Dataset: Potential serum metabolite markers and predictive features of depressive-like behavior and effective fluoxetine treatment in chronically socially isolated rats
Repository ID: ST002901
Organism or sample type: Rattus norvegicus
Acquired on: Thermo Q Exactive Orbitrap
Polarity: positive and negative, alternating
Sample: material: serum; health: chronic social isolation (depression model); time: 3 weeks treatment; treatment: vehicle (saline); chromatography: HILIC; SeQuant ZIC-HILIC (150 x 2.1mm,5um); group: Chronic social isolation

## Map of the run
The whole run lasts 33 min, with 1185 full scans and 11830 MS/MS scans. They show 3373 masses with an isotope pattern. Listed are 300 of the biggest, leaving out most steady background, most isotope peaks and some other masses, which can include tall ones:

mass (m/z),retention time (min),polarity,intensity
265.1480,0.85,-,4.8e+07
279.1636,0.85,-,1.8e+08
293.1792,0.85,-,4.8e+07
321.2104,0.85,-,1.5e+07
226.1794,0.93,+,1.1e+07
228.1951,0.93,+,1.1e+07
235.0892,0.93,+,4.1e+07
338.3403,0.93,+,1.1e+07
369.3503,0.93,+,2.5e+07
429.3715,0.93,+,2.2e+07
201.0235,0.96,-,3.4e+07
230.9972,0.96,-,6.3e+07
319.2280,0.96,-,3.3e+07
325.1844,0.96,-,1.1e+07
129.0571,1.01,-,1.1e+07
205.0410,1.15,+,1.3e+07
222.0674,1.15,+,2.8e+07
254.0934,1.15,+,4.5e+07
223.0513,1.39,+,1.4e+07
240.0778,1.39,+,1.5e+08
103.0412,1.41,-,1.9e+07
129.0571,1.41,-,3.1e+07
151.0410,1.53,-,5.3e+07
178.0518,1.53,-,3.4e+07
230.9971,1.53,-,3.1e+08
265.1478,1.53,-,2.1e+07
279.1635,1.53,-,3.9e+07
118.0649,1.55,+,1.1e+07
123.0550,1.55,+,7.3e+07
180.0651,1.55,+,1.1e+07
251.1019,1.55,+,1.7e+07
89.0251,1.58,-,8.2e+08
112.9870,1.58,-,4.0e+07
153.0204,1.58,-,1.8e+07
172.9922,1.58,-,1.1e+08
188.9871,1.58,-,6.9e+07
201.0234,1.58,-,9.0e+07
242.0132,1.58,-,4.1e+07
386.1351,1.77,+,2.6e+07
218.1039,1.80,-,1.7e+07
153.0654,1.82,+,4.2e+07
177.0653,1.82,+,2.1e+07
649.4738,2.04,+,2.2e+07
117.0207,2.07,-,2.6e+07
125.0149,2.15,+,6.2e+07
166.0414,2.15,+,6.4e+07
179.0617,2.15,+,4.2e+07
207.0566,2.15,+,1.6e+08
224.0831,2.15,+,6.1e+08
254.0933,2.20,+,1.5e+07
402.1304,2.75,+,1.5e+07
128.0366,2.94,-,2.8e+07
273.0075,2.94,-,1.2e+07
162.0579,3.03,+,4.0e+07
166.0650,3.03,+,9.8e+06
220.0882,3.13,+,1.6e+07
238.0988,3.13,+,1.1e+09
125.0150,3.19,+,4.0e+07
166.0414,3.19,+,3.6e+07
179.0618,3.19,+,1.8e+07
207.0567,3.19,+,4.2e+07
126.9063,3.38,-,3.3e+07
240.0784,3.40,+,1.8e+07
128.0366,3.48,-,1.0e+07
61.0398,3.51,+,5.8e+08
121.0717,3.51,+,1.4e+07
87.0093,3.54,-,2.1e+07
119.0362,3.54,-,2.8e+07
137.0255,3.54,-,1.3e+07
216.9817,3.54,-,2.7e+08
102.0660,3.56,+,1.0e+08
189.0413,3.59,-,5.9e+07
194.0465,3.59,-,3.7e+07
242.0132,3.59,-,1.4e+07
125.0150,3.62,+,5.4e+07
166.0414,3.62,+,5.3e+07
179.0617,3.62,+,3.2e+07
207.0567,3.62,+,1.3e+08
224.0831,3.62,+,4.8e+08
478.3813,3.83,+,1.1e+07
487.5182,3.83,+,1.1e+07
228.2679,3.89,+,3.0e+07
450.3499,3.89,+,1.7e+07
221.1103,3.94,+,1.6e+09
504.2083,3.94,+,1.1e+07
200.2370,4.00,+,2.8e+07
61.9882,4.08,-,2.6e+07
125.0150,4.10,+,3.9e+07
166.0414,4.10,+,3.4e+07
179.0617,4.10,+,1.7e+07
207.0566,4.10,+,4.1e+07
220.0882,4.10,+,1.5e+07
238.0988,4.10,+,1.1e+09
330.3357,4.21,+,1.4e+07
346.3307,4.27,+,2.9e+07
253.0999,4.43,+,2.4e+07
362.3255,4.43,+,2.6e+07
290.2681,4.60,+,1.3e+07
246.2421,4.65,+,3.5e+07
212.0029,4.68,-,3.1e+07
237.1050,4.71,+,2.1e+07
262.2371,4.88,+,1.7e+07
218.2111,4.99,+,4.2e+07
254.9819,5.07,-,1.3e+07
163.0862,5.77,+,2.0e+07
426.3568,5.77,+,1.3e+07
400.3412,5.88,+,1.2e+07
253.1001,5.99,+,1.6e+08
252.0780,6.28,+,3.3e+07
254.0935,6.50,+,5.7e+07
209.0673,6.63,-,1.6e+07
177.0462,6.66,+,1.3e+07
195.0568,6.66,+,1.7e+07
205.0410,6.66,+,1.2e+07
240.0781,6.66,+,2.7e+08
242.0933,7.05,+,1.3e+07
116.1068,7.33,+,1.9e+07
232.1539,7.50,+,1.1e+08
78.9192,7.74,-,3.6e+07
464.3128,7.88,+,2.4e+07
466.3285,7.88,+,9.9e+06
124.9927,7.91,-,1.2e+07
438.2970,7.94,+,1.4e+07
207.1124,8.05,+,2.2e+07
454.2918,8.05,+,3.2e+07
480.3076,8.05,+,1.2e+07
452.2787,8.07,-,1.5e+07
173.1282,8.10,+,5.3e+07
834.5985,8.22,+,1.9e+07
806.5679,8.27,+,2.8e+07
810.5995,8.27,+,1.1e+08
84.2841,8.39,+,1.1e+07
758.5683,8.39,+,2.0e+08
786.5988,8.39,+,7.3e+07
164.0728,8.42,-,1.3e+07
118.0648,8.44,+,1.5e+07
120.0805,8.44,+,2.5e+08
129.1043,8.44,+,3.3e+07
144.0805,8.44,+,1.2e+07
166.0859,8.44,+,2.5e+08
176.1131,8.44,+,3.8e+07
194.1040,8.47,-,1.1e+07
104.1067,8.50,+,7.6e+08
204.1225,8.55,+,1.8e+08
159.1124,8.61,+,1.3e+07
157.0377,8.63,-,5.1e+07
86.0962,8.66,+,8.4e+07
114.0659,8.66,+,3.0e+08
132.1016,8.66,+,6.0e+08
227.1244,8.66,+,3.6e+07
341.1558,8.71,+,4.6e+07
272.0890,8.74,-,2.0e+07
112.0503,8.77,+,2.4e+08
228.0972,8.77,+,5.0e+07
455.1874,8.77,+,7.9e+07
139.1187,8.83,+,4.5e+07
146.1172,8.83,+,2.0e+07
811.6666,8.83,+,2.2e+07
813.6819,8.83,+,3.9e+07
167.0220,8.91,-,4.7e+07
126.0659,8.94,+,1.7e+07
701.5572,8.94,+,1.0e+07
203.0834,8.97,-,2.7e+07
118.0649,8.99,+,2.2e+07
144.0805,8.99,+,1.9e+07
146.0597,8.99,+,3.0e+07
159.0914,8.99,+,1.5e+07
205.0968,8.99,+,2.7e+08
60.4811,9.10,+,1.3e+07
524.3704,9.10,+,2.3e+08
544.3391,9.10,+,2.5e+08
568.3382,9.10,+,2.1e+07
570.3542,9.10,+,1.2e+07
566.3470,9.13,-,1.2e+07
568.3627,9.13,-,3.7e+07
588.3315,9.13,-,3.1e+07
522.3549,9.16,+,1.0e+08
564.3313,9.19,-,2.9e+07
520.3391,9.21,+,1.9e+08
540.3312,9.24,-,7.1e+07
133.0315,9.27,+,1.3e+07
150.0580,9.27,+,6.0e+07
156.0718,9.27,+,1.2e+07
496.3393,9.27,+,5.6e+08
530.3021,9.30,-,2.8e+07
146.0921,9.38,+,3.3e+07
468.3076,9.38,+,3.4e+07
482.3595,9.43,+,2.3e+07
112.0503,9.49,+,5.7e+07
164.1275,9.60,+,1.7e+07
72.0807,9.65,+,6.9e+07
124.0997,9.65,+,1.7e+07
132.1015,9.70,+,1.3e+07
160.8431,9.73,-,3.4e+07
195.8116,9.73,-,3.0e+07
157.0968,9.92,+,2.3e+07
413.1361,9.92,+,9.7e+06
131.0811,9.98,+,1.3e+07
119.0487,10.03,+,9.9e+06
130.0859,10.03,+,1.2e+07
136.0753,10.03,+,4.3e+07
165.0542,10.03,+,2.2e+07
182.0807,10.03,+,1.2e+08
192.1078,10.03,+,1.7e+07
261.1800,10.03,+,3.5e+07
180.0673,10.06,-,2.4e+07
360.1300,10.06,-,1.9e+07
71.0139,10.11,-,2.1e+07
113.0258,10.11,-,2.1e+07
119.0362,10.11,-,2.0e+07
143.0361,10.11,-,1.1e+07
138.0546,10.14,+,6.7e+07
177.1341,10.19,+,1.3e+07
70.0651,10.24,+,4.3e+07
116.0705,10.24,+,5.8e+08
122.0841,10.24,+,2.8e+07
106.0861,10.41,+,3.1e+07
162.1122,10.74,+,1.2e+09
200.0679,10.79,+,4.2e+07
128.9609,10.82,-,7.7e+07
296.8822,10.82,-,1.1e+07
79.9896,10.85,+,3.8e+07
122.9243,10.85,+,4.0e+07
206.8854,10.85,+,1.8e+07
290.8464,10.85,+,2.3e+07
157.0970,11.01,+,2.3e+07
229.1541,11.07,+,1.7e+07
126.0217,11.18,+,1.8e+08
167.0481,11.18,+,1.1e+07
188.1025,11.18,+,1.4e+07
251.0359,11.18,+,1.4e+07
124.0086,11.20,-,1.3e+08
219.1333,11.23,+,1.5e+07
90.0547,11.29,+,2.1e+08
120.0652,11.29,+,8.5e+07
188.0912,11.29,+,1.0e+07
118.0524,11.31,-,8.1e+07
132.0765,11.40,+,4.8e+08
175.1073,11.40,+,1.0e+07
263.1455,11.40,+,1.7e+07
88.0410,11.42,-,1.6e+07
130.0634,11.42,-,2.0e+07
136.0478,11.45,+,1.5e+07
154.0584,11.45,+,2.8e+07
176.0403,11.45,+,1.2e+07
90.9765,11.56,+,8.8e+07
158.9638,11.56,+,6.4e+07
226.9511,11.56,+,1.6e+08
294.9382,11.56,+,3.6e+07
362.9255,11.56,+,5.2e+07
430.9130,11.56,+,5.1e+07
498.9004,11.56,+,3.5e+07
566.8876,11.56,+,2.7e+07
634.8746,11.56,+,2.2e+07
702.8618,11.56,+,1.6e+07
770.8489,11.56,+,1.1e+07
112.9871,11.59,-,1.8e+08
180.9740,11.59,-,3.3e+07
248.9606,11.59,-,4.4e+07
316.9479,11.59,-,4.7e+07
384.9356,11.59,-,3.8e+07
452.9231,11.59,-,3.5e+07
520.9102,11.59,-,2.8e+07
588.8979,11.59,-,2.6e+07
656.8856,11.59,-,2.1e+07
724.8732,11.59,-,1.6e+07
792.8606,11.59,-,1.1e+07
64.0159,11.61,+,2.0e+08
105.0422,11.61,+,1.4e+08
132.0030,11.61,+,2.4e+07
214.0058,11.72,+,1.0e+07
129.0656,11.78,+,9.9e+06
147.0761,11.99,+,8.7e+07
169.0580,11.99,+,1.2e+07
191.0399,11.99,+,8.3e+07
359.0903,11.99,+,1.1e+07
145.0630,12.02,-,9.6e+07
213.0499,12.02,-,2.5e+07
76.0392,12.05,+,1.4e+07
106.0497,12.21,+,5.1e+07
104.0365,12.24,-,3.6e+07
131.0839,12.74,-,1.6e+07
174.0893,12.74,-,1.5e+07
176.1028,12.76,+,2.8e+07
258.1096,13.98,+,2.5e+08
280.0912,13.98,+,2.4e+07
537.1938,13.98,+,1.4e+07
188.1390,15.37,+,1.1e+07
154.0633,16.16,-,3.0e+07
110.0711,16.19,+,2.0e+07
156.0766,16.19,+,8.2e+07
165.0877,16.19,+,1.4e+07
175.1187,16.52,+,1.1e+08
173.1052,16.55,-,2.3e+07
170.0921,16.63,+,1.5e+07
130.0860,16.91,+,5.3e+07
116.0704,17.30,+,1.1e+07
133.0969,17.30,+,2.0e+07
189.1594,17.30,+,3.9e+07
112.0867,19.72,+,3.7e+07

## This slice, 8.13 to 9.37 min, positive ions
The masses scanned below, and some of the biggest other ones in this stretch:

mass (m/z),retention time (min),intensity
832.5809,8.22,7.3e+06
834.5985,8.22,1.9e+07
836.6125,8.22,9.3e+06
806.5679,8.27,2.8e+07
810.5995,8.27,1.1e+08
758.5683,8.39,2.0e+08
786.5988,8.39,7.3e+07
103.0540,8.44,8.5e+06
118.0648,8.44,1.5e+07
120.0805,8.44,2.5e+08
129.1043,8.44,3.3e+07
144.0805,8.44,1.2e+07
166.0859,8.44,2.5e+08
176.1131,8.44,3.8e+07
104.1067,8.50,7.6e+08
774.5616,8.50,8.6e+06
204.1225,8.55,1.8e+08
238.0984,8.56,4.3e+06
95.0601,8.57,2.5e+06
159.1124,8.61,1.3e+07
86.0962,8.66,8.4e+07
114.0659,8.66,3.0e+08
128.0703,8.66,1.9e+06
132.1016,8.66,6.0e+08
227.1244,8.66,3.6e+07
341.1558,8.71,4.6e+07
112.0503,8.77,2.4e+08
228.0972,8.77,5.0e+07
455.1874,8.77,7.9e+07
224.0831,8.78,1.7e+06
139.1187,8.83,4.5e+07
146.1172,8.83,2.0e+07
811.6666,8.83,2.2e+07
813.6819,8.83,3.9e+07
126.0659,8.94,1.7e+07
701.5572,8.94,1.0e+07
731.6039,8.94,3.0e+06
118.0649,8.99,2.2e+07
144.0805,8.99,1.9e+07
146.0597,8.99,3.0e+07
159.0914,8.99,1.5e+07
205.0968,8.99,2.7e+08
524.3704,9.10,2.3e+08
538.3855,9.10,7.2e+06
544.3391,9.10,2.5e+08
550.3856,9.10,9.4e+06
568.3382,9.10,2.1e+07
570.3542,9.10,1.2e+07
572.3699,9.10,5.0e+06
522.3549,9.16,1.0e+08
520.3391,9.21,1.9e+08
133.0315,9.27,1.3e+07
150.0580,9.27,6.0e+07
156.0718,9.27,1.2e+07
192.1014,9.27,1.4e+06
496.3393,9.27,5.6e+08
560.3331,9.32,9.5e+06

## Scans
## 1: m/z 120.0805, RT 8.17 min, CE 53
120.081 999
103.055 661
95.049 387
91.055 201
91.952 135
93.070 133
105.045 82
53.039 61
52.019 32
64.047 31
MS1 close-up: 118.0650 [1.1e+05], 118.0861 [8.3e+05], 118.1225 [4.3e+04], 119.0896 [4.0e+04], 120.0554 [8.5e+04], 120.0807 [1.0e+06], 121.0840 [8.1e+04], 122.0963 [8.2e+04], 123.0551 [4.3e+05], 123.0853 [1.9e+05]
The ion is C8H10N+.
Peaks: 120.081: C8H10N+ (precursor); 103.055: C8H7+; 93.070: C7H9+; 91.055: C7H7+; 53.039: C4H5+; 52.019: C3H2N+

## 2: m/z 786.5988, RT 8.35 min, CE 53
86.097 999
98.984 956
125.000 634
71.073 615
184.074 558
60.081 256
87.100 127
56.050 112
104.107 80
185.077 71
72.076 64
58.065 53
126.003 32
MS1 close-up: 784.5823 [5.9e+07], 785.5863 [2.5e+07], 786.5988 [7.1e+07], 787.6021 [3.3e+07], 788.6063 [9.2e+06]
Lipid: PC 36:2 (C44H84NO8P, [M+H]+).
Peaks: 184.074: C5H15NO4P+; 125.000: C2H6O4P+; 104.107: C5H14NO+; 98.984: H4O4P+; 86.097: C5H12N+; 60.081: C3H10N+; 58.065: C3H8N+; 56.050: C3H6N+

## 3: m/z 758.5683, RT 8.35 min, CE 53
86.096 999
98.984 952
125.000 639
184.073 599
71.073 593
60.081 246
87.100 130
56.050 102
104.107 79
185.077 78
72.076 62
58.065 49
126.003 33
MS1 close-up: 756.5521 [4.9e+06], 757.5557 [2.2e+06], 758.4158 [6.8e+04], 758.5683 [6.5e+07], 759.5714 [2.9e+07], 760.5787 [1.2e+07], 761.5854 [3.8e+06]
phosphatidylcholine; PC 34:2; C42H80NO8P; [M+H]+. Sum composition; the individual chains are not resolved.
Peaks: 184.073: C5H15NO4P+; 125.000: C2H6O4P+; 104.107: C5H14NO+; 98.984: H4O4P+; 86.096: C5H12N+; 60.081: C3H10N+; 58.065: C3H8N+; 56.050: C3H6N+

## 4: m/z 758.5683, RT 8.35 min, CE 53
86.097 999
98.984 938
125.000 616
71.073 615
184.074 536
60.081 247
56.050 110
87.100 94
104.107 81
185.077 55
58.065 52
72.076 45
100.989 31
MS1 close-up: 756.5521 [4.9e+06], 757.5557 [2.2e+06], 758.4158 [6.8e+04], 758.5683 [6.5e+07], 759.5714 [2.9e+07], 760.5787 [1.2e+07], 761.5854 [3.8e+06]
PC 34:2, C42H80NO8P, [M+H]+; phosphatidylcholine by its class-specific fragments.
Peaks: 184.074: C5H15NO4P+; 125.000: C2H6O4P+; 104.107: C5H14NO+; 98.984: H4O4P+; 86.097: C5H12N+; 60.081: C3H10N+; 58.065: C3H8N+; 56.050: C3H6N+

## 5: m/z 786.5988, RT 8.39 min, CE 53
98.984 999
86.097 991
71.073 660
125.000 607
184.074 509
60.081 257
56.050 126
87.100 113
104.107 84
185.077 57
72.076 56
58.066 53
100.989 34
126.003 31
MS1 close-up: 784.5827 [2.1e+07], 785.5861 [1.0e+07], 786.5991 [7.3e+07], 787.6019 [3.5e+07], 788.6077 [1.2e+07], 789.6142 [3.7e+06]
PC 36:2, C44H84NO8P, [M+H]+; phosphatidylcholine by its class-specific fragments.
Peaks: 184.074: C5H15NO4P+; 125.000: C2H6O4P+; 104.107: C5H14NO+; 98.984: H4O4P+; 86.097: C5H12N+; 60.081: C3H10N+; 58.066: C3H8N+; 56.050: C3H6N+

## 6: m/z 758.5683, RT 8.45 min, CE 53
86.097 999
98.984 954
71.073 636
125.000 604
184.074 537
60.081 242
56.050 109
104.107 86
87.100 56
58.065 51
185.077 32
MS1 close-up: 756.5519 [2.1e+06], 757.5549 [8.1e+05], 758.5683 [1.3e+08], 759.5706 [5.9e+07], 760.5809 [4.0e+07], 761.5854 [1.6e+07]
Level 3: PC 34:2 | C42H80NO8P | [M+H]+.
Peaks: 184.074: C5H15NO4P+; 125.000: C2H6O4P+; 104.107: C5H14NO+; 98.984: H4O4P+; 86.097: C5H12N+; 60.081: C3H10N+; 58.065: C3H8N+; 56.050: C3H6N+

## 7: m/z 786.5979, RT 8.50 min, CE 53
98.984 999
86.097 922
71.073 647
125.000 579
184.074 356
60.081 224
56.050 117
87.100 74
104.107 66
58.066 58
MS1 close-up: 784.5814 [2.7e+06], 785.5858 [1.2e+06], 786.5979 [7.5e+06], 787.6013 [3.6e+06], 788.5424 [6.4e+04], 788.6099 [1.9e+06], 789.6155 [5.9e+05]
The ion is C44H85NO8P+. Likely class: Glycerophospholipids.
Peaks: 184.074: C5H15NO4P+; 125.000: C2H6O4P+; 104.107: C5H14NO+; 98.984: H4O4P+; 86.097: C5H12N+; 60.081: C3H10N+; 58.066: C3H8N+; 56.050: C3H6N+

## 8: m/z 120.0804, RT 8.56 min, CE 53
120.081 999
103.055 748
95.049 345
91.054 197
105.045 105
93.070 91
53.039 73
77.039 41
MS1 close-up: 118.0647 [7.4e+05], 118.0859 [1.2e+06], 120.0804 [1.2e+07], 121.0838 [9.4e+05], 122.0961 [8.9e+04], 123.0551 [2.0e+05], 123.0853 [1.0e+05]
The ion is C8H10N+.
Peaks: 120.081: C8H10N+ (precursor); 103.055: C8H7+; 93.070: C7H9+; 91.054: C7H7+; 77.039: C6H5+; 53.039: C4H5+

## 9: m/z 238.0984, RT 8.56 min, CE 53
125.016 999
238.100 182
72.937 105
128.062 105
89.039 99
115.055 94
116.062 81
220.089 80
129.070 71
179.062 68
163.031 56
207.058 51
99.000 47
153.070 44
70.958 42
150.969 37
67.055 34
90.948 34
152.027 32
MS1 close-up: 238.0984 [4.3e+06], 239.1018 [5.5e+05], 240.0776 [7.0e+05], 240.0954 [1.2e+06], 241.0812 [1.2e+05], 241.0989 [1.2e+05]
The ion is C13H17ClNO+. Likely class: Benzene and substituted derivatives.
Peaks: 238.100: C13H17ClNO+ (precursor); 220.089: C13H15ClN+; 207.058: C12H12ClO+; 179.062: C11H12Cl+; 163.031: C10H8Cl+; 129.070: C10H9+; 128.062: C10H8+•; 125.016: C7H6Cl+; 115.055: C9H7+; 99.000: C5H4Cl+; 89.039: C7H5+

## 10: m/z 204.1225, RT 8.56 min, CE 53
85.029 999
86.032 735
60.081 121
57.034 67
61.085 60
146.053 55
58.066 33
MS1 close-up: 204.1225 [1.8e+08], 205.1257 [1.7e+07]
The ion is C9H18NO4+. Likely class: Fatty Acyls.
Peaks: 85.029: C4H5O2+; 60.081: C3H10N+; 57.034: C3H5O+

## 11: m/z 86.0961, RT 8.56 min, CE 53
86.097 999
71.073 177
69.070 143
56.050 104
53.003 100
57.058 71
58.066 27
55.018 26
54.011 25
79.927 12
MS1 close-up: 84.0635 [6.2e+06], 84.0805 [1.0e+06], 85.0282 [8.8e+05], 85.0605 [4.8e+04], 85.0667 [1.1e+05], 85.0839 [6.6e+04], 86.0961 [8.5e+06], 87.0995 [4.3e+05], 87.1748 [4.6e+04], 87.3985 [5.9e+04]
The ion is C5H12N+.
Peaks: 86.097: C5H12N+ (precursor); 69.070: C5H9+; 58.066: C3H8N+; 56.050: C3H6N+

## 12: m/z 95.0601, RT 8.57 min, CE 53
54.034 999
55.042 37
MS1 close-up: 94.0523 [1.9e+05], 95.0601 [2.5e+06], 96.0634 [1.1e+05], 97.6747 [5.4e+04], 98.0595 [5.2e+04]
The ion is C5H7N2+.
Peaks: 54.034: C3H4N+

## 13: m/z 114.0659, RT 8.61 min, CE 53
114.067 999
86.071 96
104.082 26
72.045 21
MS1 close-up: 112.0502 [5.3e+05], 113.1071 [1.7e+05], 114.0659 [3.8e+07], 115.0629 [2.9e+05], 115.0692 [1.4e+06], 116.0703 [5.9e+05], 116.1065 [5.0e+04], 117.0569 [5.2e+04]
The ion is C4H8N3O+. May be an in-source fragment.
Peaks: 114.067: C4H8N3O+ (precursor); 86.071: C3H8N3+; 72.045: C3H6NO+

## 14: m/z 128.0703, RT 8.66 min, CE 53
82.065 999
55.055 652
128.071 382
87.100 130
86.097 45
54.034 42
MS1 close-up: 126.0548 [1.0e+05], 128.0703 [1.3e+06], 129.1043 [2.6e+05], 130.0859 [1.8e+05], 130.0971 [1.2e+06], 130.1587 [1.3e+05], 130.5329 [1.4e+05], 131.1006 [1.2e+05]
The ion is C6H10NO2+.
Peaks: 128.071: C6H10NO2+ (precursor); 82.065: C5H8N+; 55.055: C4H7+; 54.034: C3H4N+

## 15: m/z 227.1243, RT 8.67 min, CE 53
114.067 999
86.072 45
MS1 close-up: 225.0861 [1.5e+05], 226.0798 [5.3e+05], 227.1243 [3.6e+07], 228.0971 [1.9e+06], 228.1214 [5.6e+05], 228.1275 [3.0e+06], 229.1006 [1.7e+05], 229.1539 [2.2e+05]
The ion is C8H15N6O2+.
Peaks: 114.067: C4H8N3O+; 86.072: C3H8N3+

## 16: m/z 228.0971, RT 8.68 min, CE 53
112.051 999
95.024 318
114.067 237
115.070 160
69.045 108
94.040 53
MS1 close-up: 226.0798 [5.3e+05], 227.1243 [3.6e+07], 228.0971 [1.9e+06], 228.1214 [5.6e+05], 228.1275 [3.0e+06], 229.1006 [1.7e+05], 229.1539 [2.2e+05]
Tentatively Deoxycytidine, N=c1ccn(C2CC(O)C(CO)O2)c(O)n1 or a related isomer (C9H13N3O4, [M+H]+). The spectrum may be mixed.
Peaks: 114.067: C4H8N3O+; 112.051: C4H6N3O+; 95.024: C4H3N2O+; 94.040: C4H4N3+; 69.045: C3H5N2+
Structure candidates for C9H13N3O4 [M+H]+, most likely first: Deoxycytidine, N=c1ccn(C2CC(O)C(CO)O2)c(O)n1 0.49; CC1OC(n2ccc(N)nc2=O)C(O)C1O 0.03; none of these 0.48

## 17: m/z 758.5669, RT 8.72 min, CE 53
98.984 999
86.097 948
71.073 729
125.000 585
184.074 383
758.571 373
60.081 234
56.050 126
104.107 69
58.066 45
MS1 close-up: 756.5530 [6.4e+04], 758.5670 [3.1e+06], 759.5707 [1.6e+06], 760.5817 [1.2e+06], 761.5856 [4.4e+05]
Lipid PC 34:2 (C42H80NO8P, [M+H]+), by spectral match. Belongs to phosphatidylcholine.
Peaks: 758.571: C42H81NO8P+ (precursor); 184.074: C5H15NO4P+; 125.000: C2H6O4P+; 104.107: C5H14NO+; 98.984: H4O4P+; 86.097: C5H12N+

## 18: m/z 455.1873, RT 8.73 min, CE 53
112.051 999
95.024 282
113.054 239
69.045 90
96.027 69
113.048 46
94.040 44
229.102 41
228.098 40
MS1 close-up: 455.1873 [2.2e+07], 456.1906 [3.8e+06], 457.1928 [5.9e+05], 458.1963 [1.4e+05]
Elutes with scan 16, and the two masses fit one molecule, C9H13N3O4, as [M+H]+ there and [2M+H]+ here. So this ion is probably C18H27N6O8+.
Peaks: 112.051: C4H6N3O+; 95.024: C4H3N2O+; 94.040: C4H4N3+; 69.045: C3H5N2+

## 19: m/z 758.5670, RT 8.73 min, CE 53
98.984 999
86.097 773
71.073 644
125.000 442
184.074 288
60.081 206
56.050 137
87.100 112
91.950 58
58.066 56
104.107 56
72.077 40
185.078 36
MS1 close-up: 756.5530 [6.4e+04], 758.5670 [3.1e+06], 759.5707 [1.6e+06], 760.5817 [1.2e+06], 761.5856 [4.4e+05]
Level 3: C42H80NO8P | [M+H]+ | PC 34:2 or isomer. Compound class: phosphatidylcholine.
Peaks: 184.074: C5H15NO4P+; 125.000: C2H6O4P+; 104.107: C5H14NO+; 98.984: H4O4P+; 86.097: C5H12N+

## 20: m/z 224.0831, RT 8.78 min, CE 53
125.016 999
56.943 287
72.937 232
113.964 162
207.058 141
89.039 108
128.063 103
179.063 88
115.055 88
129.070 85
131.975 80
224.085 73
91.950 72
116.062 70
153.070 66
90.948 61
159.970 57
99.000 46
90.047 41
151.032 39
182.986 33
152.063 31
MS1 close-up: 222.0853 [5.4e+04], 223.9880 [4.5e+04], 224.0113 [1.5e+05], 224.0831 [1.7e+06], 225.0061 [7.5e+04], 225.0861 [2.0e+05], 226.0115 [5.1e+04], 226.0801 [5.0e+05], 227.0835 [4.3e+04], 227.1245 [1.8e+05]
The ion is C12H15ClNO+. Likely class: Benzene and substituted derivatives.
Peaks: 224.085: C12H15ClNO+ (precursor); 207.058: C12H12ClO+; 179.063: C11H12Cl+; 129.070: C10H9+; 128.063: C10H8+•; 125.016: C7H6Cl+; 115.055: C9H7+; 99.000: C5H4Cl+; 89.039: C7H5+

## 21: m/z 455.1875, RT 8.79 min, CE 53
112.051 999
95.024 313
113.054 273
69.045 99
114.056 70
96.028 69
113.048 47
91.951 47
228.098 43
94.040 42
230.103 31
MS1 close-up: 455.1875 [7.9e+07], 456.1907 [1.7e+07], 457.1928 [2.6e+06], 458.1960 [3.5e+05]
Elutes with scan 16, and the two masses fit one molecule, C9H13N3O4, as [M+H]+ there and [2M+H]+ here. That would make the ion C18H27N6O8+.
Peaks: 228.098: C9H14N3O4+; 112.051: C4H6N3O+; 95.024: C4H3N2O+; 94.040: C4H4N3+; 69.045: C3H5N2+

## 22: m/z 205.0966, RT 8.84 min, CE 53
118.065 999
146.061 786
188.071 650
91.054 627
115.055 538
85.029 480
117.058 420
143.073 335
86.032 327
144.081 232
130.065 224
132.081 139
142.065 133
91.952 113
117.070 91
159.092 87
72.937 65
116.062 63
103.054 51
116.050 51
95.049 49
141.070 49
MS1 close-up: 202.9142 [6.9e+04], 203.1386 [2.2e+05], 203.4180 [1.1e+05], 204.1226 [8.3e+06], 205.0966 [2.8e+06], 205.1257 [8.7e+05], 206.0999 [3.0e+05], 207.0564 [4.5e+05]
Formula C11H12N2O2, ion [M+H]+. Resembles Tryptophan (NC(Cc1c[nH]c2ccccc12)C(=O)O) but not peak for peak; possibly an isomer. Compound class: Organoheterocyclic compounds > Indoles and derivatives.
Peaks: 188.071: C11H10NO2+; 159.092: C10H11N2+; 146.061: C9H8NO+; 144.081: C10H10N+; 143.073: C10H9N+•; 142.065: C10H8N+; 132.081: C9H10N+; 130.065: C9H8N+; 118.065: C8H8N+; 117.070: C9H9+; 117.058: C8H7N+•; 115.055: C9H7+; 91.054: C7H7+

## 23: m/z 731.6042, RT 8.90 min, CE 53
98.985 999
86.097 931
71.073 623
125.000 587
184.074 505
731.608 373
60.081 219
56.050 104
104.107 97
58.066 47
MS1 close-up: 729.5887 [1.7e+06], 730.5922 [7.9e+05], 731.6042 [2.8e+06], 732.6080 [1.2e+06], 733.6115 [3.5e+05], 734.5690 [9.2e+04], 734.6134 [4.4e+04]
Lipid: SM 36:1;O2 (C41H83N2O6P, [M+H]+).
Peaks: 731.608: C41H84N2O6P+ (precursor); 184.074: C5H15NO4P+; 125.000: C2H6O4P+; 104.107: C5H14NO+; 98.985: H4O4P+; 86.097: C5H12N+; 60.081: C3H10N+; 58.066: C3H8N+; 56.050: C3H6N+

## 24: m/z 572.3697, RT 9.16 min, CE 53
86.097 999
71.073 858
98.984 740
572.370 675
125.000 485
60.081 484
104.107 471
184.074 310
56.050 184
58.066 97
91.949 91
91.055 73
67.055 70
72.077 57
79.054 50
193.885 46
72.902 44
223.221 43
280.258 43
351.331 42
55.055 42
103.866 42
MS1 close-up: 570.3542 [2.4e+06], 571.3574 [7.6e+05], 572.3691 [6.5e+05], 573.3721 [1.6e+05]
[M+Na]+ of LPC 20:1, C28H56NO7P. Another ion of the same compound would help confirm this.
Peaks: 572.370: C28H56NNaO7P+ (precursor); 104.107: C5H14NO+; 91.055: C7H7+; 86.097: C5H12N+; 79.054: C6H7+; 67.055: C5H7+; 60.081: C3H10N+; 58.066: C3H8N+; 56.050: C3H6N+; 55.055: C4H7+

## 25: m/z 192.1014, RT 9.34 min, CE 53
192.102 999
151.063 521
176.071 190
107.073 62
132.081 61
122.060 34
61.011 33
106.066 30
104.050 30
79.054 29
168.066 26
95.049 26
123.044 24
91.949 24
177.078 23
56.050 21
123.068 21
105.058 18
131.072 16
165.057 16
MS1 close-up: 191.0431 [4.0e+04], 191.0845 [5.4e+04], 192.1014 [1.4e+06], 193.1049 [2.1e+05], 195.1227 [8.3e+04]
The ion is C11H14NO2+. Likely class: Pyridines and derivatives.
Peaks: 192.102: C11H14NO2+ (precursor); 176.071: C10H10NO2+; 151.063: C8H9NO2+•; 132.081: C9H10N+; 123.044: C7H7O2+; 122.060: C7H8NO+; 107.073: C7H9N+•; 106.066: C7H8N+; 104.050: C7H6N+; 95.049: C6H7O+; 79.054: C6H7+; 56.050: C3H6N+

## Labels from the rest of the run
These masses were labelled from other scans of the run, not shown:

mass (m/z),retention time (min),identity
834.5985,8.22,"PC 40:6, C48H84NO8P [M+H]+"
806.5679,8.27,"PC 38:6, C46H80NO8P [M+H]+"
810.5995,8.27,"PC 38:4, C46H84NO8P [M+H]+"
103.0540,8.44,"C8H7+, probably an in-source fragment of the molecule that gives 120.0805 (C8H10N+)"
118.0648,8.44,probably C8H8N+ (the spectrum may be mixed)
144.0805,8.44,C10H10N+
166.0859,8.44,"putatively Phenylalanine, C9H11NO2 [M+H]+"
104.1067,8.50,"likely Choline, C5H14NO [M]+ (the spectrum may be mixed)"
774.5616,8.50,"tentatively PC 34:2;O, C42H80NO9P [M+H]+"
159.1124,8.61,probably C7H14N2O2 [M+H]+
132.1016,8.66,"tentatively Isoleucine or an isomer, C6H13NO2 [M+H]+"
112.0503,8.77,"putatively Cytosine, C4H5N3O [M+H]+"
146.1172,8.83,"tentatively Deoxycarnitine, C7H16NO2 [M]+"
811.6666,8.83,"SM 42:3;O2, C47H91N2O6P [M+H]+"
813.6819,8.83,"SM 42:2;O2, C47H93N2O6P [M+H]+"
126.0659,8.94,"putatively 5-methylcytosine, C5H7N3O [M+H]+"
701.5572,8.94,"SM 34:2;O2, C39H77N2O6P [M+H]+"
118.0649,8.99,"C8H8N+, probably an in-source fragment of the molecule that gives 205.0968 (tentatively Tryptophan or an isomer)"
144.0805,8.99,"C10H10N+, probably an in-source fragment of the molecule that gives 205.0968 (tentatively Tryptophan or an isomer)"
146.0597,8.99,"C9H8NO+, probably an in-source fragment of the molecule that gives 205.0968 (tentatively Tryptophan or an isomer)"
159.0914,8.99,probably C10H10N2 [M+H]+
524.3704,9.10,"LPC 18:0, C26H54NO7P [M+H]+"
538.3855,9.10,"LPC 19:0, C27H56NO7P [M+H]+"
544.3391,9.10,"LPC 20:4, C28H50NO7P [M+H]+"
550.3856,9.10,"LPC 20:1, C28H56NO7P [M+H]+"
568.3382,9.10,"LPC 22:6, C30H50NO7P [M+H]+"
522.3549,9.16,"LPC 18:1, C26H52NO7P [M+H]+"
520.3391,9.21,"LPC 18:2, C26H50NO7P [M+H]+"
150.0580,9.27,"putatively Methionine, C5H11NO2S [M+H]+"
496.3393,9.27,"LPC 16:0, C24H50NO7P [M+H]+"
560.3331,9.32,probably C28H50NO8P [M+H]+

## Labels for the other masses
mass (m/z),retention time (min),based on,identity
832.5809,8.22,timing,probably [M+Na]+ of the molecule that gives 810.5995 (PC 38:4)
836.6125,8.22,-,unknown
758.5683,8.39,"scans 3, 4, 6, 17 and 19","PC 34:2, C42H80NO8P [M+H]+"
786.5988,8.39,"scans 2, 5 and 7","PC 36:2, C44H84NO8P [M+H]+"
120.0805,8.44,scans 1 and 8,C8H10N+
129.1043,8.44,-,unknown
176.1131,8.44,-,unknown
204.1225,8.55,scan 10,C9H18NO4+
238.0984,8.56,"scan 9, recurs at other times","C13H17ClNO+ (perhaps background, or a peak's tail)"
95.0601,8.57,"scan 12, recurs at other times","C5H7N2+ (perhaps background, or a peak's tail)"
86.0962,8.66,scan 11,C5H12N+
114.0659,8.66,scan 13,C4H8N3O+
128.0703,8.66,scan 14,C6H10NO2+
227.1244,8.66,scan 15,C8H15N6O2+
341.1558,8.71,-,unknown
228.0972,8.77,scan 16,"tentatively Deoxycytidine or an isomer, C9H13N3O4 [M+H]+ (the spectrum may be mixed)"
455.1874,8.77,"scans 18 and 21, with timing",probably [2M+H]+ of the molecule that gives 228.0972 (tentatively Deoxycytidine or an isomer)
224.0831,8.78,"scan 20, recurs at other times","C12H15ClNO+ (perhaps background, or a peak's tail)"
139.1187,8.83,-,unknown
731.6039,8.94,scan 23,"SM 36:1;O2, C41H83N2O6P [M+H]+"
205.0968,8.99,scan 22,"tentatively Tryptophan or an isomer, C11H12N2O2 [M+H]+"
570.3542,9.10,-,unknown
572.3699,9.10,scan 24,"likely LPC 20:1, C28H56NO7P [M+Na]+"
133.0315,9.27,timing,probably [M+H-NH3]+ of the molecule that gives 150.0580 (putatively Methionine)
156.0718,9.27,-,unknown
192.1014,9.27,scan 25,C11H14NO2+

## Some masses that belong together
- At 8.27 min, 2 masses probably come from one molecule, PC 38:4 (C46H84NO8P): 810.5995 [M+H]+ and 832.5809 [M+Na]+.
- At 8.77 min, 2 masses probably come from one molecule, tentatively Deoxycytidine or an isomer (C9H13N3O4): 228.0972 [M+H]+ and 455.1874 [2M+H]+.
- At 8.99 min, 4 masses probably come from one molecule, tentatively Tryptophan or an isomer (C11H12N2O2): 205.0968 [M+H]+, 118.0649 fragment, 144.0805 fragment and 146.0597 fragment.
- At 9.27 min, 2 masses probably come from one molecule, putatively Methionine (C5H11NO2S): 150.0580 [M+H]+ and 133.0315 [M+H-NH3]+.